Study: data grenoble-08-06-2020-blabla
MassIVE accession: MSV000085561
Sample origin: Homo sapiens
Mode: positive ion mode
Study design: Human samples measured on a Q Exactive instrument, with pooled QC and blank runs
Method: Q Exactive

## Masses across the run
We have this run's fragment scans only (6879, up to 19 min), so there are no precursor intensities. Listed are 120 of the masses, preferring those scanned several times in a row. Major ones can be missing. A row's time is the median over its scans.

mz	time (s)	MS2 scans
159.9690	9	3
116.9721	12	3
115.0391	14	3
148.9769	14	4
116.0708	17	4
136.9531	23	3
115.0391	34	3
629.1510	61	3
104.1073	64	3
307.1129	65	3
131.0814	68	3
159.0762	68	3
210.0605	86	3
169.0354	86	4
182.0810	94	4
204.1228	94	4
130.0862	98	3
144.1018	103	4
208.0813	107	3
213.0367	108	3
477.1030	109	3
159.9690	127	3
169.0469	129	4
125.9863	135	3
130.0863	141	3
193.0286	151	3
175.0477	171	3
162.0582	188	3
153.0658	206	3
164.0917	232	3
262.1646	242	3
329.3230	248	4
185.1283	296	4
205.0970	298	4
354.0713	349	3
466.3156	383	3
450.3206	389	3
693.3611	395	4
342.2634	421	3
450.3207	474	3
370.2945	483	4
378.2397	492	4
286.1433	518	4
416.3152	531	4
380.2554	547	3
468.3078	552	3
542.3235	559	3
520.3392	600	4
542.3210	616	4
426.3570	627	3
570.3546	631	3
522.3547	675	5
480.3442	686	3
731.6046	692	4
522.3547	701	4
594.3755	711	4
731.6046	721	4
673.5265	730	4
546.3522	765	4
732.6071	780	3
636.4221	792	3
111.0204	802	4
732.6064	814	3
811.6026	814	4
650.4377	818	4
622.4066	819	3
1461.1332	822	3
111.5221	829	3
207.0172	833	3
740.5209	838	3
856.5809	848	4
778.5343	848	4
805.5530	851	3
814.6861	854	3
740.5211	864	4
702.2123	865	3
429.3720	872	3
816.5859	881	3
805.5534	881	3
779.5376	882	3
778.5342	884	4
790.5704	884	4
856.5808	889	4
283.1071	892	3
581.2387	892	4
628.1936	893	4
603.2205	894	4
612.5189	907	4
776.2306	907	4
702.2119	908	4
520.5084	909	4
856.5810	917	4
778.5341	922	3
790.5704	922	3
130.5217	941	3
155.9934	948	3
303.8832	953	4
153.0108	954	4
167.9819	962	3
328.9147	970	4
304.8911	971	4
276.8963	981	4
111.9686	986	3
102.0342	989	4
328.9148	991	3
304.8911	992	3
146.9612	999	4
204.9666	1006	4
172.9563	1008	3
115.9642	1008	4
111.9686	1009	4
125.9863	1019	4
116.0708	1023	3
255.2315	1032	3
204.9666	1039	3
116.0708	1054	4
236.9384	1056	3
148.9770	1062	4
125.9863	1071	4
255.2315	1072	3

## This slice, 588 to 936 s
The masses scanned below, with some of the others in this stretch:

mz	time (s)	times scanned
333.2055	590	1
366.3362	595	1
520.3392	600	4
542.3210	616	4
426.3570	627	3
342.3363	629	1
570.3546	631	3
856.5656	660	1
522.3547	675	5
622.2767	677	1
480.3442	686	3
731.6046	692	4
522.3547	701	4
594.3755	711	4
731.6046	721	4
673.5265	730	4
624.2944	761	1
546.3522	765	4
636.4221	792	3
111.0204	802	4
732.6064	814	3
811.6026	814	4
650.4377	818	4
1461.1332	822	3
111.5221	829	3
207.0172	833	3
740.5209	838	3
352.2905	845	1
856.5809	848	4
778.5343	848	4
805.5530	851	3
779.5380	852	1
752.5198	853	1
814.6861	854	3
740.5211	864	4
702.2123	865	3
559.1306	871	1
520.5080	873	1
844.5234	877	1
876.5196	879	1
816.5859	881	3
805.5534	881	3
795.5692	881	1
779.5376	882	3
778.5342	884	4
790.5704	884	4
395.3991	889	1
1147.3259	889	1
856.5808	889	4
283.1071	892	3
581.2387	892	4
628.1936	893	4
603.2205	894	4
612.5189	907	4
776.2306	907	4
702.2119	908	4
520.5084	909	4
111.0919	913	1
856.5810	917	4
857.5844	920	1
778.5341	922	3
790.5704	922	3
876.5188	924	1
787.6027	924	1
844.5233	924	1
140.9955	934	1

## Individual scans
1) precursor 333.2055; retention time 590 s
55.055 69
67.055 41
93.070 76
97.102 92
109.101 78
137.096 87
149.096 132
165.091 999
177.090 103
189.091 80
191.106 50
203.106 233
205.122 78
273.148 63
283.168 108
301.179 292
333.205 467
C20H29O4+; most likely C20H28O4 as [M+H]+. No structure assigned. (p = 0.84).
Peak assignments:
  55.055 = C4H7+
  67.055 = C5H7+
  93.070 = C7H9+
  97.102 = C7H13+
  109.101 = C8H13+
  137.096 = C9H13O+
  149.096 = C10H13O+
  165.091 = C10H13O2+
  189.091 = C12H13O2+
  203.106 = C13H15O2+
  205.122 = C13H17O2+
  273.148 = C17H21O3+
  333.205 = precursor

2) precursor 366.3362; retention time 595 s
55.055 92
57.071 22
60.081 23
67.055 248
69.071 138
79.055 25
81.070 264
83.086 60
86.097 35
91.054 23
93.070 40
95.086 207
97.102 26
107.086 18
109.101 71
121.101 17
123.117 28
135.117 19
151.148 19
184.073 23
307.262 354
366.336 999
Ion formula C23H44NO2+; adduct and structure open. (p = 1.00).
Peak assignments:
  55.055 = C4H7+
  57.071 = C4H9+
  60.081 = C3H10N+
  67.055 = C5H7+
  69.071 = C5H9+
  79.055 = C6H7+
  81.070 = C6H9+
  83.086 = C6H11+
  86.097 = C5H12N+
  91.054 = C7H7+
  93.070 = C7H9+
  95.086 = C7H11+
  97.102 = C7H13+
  107.086 = C8H11+
  109.101 = C8H13+
  121.101 = C9H13+
  123.117 = C9H15+
  135.117 = C10H15+
  151.148 = C11H19+
  366.336 = precursor

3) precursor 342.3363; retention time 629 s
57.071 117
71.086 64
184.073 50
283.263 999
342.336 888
Ion formula C21H44NO2+; adduct and structure open.

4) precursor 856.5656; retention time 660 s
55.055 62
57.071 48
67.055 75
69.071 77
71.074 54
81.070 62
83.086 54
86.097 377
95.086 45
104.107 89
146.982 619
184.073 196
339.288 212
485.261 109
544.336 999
By mass alone: 104.107 C5H14NO+, 86.097 C5H12N+, 83.086 C6H11+, 81.070 C6H9+, 67.055 C5H7+.

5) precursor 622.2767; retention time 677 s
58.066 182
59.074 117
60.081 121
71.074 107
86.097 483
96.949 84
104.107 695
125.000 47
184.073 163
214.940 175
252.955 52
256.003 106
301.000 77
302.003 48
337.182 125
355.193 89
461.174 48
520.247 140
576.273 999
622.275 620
Losses from the precursor: CH2O2 to 576.273. By mass alone: 104.107 C5H14NO+, 86.097 C5H12N+. Often a marker: 104.107 (choline); isomers are possible.

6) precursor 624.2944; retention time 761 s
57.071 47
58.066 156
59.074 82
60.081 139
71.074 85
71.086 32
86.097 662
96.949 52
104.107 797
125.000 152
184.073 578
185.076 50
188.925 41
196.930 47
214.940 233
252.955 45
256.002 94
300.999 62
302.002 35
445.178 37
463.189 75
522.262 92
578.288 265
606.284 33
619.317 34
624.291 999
By mass alone: 104.107 C5H14NO+, 86.097 C5H12N+. Often a marker: 104.107 (choline); isomers are possible.

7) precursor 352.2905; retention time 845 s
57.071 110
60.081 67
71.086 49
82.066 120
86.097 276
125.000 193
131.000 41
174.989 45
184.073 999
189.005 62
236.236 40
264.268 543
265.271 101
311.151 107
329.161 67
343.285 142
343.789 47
By mass alone: 86.097 C5H12N+, 82.066 C5H8N+.

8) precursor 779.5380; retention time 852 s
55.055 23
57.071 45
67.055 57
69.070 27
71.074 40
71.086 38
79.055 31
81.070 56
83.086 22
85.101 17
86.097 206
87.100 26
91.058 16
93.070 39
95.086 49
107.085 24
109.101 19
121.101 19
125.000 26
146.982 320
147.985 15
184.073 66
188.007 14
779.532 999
Likely the lipid PC 34:3 (C42H78NO8P, [M+Na]+). What was isolated is the M+1 isotope of that ion. (p = 0.87)

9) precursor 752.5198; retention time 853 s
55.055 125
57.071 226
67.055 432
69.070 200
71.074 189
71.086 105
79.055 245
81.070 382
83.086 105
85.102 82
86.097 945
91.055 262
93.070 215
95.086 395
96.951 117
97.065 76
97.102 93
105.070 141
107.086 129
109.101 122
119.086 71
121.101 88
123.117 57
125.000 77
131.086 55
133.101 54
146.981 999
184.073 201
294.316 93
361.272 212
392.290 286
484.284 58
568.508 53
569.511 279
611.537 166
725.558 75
Likely the lipid PC 32:2 (C40H76NO8P, [M+Na]+). (p = 0.70).
Peak assignments:
  55.055 = C4H7+
  57.071 = C4H9+
  67.055 = C5H7+
  69.070 = C5H9+
  71.086 = C5H11+
  79.055 = C6H7+
  81.070 = C6H9+
  83.086 = C6H11+
  85.102 = C6H13+
  86.097 = C5H12N+
  91.055 = C7H7+
  93.070 = C7H9+
  95.086 = C7H11+
  97.065 = C6H9O+
  97.102 = C7H13+
  105.070 = C8H9+
  107.086 = C8H11+
  109.101 = C8H13+
  119.086 = C9H11+
  121.101 = C9H13+
  123.117 = C9H15+
  131.086 = C10H11+
  133.101 = C10H13+
  146.981 = C2H5NaO4P+
  294.316 = C20H40N+
  361.272 = C21H38NaO3+
  484.284 = C25H43NO6P+
  568.508 = C36H67NNaO2+
  611.537 = C39H72NaO3+

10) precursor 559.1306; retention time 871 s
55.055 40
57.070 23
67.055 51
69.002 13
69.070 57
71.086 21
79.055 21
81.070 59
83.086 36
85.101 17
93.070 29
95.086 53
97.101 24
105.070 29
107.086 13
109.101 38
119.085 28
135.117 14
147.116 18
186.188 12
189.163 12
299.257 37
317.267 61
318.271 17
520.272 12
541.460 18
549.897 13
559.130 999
By mass alone: 135.117 C10H15+, 119.085 C9H11+, 109.101 C8H13+, 107.086 C8H11+, 105.070 C8H9+, 97.101 C7H13+, 95.086 C7H11+, 93.070 C7H9+, 85.101 C6H13+, 83.086 C6H11+, 81.070 C6H9+, 79.055 C6H7+, 71.086 C5H11+, 69.070 C5H9+, 67.055 C5H7+, 57.070 C4H9+.

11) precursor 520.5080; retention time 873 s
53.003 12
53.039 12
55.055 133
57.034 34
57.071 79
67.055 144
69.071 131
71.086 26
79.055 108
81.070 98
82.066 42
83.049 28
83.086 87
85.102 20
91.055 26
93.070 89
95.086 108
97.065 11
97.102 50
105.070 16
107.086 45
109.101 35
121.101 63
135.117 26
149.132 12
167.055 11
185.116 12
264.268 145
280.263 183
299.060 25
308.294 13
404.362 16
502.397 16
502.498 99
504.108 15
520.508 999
Ion formula C34H66NO2+; adduct and structure open. (p = 0.99).
Peak assignments:
  53.003 = C3HO+
  53.039 = C4H5+
  55.055 = C4H7+
  57.034 = C3H5O+
  57.071 = C4H9+
  67.055 = C5H7+
  69.071 = C5H9+
  71.086 = C5H11+
  79.055 = C6H7+
  81.070 = C6H9+
  82.066 = C5H8N+
  83.049 = C5H7O+
  83.086 = C6H11+
  85.102 = C6H13+
  91.055 = C7H7+
  93.070 = C7H9+
  95.086 = C7H11+
  97.065 = C6H9O+
  97.102 = C7H13+
  105.070 = C8H9+
  107.086 = C8H11+
  109.101 = C8H13+
  121.101 = C9H13+
  135.117 = C10H15+
  149.132 = C11H17+
  520.508 = precursor

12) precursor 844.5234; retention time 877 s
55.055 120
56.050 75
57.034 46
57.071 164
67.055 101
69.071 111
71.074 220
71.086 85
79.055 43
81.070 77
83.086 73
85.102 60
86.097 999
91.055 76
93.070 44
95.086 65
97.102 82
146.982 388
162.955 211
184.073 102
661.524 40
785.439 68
A weak lead: PC 38:6, C46H80NO8P, [M+K]+. This ion alone may not settle the call. (p = 0.70).
Peak assignments:
  55.055 = C4H7+
  56.050 = C3H6N+
  57.034 = C3H5O+
  57.071 = C4H9+
  67.055 = C5H7+
  69.071 = C5H9+
  71.086 = C5H11+
  79.055 = C6H7+
  81.070 = C6H9+
  83.086 = C6H11+
  85.102 = C6H13+
  86.097 = C5H12N+
  91.055 = C7H7+
  93.070 = C7H9+
  95.086 = C7H11+
  97.102 = C7H13+
  162.955 = C2H5KO4P+

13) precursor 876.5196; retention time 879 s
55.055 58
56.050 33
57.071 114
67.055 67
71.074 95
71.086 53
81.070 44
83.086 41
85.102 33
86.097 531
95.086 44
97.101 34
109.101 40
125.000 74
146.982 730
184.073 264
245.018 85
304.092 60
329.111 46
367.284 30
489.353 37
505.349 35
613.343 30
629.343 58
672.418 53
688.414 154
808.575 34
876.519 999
By mass alone: 109.101 C8H13+, 95.086 C7H11+, 86.097 C5H12N+, 83.086 C6H11+, 81.070 C6H9+.

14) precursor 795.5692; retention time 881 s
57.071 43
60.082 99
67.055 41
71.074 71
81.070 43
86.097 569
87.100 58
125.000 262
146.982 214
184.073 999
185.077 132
Ion formula probably C45H81NO8P+.

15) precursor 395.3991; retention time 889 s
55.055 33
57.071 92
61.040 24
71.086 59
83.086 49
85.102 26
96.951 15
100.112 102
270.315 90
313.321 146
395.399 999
Ion formula C25H51N2O+; adduct and structure open. (p = 1.00).
Peak assignments:
  55.055 = C4H7+
  57.071 = C4H9+
  71.086 = C5H11+
  83.086 = C6H11+
  85.102 = C6H13+
  100.112 = C6H14N+
  395.399 = precursor

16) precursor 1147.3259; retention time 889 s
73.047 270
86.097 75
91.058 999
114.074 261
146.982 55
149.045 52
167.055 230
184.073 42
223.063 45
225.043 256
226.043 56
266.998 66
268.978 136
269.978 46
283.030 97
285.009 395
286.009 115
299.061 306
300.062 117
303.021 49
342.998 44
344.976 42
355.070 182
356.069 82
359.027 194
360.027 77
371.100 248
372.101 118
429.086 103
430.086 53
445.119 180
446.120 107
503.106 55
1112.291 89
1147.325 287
By mass alone: 149.045 C5H9O5+, 86.097 C5H12N+.

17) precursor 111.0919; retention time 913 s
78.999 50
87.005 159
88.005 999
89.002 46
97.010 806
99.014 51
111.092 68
Ion formula C6H11N2+; adduct and structure open. May be an in-source fragment. Much of the strong signal is not assigned to this ion.

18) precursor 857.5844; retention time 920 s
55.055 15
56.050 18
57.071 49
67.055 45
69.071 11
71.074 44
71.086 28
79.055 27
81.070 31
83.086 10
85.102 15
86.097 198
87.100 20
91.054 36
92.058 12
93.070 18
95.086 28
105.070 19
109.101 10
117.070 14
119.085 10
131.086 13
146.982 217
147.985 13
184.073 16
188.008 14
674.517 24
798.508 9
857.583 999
Likely the lipid PC 40:6 (C48H84NO8P, [M+Na]+). What was isolated is the M+1 isotope of that ion. (p = 0.81)

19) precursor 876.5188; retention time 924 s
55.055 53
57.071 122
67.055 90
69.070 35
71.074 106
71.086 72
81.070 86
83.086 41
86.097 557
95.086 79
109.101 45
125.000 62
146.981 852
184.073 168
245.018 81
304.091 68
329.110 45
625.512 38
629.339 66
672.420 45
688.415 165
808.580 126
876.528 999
By mass alone: 109.101 C8H13+, 95.086 C7H11+, 86.097 C5H12N+, 81.070 C6H9+, 71.086 C5H11+.

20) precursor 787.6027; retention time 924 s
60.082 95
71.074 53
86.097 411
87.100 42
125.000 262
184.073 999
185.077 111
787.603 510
Ion formula C44H85NO8P+; adduct and structure open. What was isolated is the M+1 isotope of that ion. (p = 0.96)

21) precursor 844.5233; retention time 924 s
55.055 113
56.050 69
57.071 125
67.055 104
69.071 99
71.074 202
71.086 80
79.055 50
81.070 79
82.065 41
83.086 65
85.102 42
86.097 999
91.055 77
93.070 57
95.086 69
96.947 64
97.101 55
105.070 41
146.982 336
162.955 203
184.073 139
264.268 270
By mass alone: 97.101 C7H13+, 95.086 C7H11+, 93.070 C7H9+, 91.055 C7H7+, 86.097 C5H12N+, 83.086 C6H11+, 81.070 C6H9+, 79.055 C6H7+.

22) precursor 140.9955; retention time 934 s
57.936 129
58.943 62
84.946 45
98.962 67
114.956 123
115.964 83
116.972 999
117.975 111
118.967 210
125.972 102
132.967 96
Likely inorganic or metal-containing ion. (p = 0.80)

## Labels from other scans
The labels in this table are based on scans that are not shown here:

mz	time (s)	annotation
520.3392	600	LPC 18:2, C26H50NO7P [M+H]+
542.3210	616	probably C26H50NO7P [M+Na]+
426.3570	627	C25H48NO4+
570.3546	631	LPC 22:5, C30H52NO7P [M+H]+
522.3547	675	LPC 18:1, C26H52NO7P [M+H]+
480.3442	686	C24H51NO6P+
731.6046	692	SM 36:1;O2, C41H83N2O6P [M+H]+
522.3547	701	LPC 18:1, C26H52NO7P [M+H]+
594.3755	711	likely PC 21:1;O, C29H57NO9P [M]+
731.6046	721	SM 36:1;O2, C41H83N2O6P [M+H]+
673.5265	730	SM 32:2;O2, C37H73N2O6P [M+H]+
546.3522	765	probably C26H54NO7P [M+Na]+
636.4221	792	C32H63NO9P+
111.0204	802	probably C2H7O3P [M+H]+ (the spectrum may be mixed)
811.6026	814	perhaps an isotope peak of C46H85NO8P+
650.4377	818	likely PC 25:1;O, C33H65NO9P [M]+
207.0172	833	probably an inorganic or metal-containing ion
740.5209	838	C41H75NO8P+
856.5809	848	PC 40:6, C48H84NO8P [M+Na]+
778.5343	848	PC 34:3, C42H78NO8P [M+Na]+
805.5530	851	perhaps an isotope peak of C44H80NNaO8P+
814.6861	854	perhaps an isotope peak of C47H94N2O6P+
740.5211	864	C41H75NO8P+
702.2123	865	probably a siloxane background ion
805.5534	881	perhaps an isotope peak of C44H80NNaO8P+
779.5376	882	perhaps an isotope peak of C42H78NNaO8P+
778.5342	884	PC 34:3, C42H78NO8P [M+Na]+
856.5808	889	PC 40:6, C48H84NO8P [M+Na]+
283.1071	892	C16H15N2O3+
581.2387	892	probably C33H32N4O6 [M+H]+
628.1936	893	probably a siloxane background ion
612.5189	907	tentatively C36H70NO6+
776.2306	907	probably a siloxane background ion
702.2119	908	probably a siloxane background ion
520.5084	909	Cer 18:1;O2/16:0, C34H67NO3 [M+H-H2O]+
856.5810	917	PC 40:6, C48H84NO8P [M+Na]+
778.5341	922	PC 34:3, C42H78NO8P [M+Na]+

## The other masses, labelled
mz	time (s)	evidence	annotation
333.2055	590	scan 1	probably C20H28O4 [M+H]+
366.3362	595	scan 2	C23H44NO2+
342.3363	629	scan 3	probably C21H44NO2+
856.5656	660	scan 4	unknown
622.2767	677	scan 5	unknown
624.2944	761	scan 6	unknown
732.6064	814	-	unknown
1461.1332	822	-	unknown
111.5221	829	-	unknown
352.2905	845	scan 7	unknown
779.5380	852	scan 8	perhaps an isotope peak of C42H78NNaO8P+
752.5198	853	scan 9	likely PC 32:2, C40H76NO8P [M+Na]+
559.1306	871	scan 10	unknown
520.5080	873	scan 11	C34H66NO2+
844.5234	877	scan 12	tentatively PC 38:6, C46H80NO8P [M+K]+
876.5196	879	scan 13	unknown
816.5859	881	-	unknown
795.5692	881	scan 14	perhaps an isotope peak of C45H81NO8P+
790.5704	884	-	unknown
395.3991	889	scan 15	C25H51N2O+
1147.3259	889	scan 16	unknown
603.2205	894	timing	probably [M+Na]+ of the molecule that gives 581.2387 (C33H32N4O6)
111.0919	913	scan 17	probably C6H11N2+ (the spectrum may be mixed)
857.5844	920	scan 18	perhaps an isotope peak of C48H84NNaO8P+
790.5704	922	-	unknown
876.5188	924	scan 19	unknown
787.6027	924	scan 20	perhaps an isotope peak of C44H85NO8P+
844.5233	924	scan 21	unknown
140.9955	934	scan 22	probably an inorganic or metal-containing ion

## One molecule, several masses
- At 892 s, 2 masses probably come from one molecule, C33H32N4O6: 581.2387 [M+H]+ and 603.2205 [M+Na]+.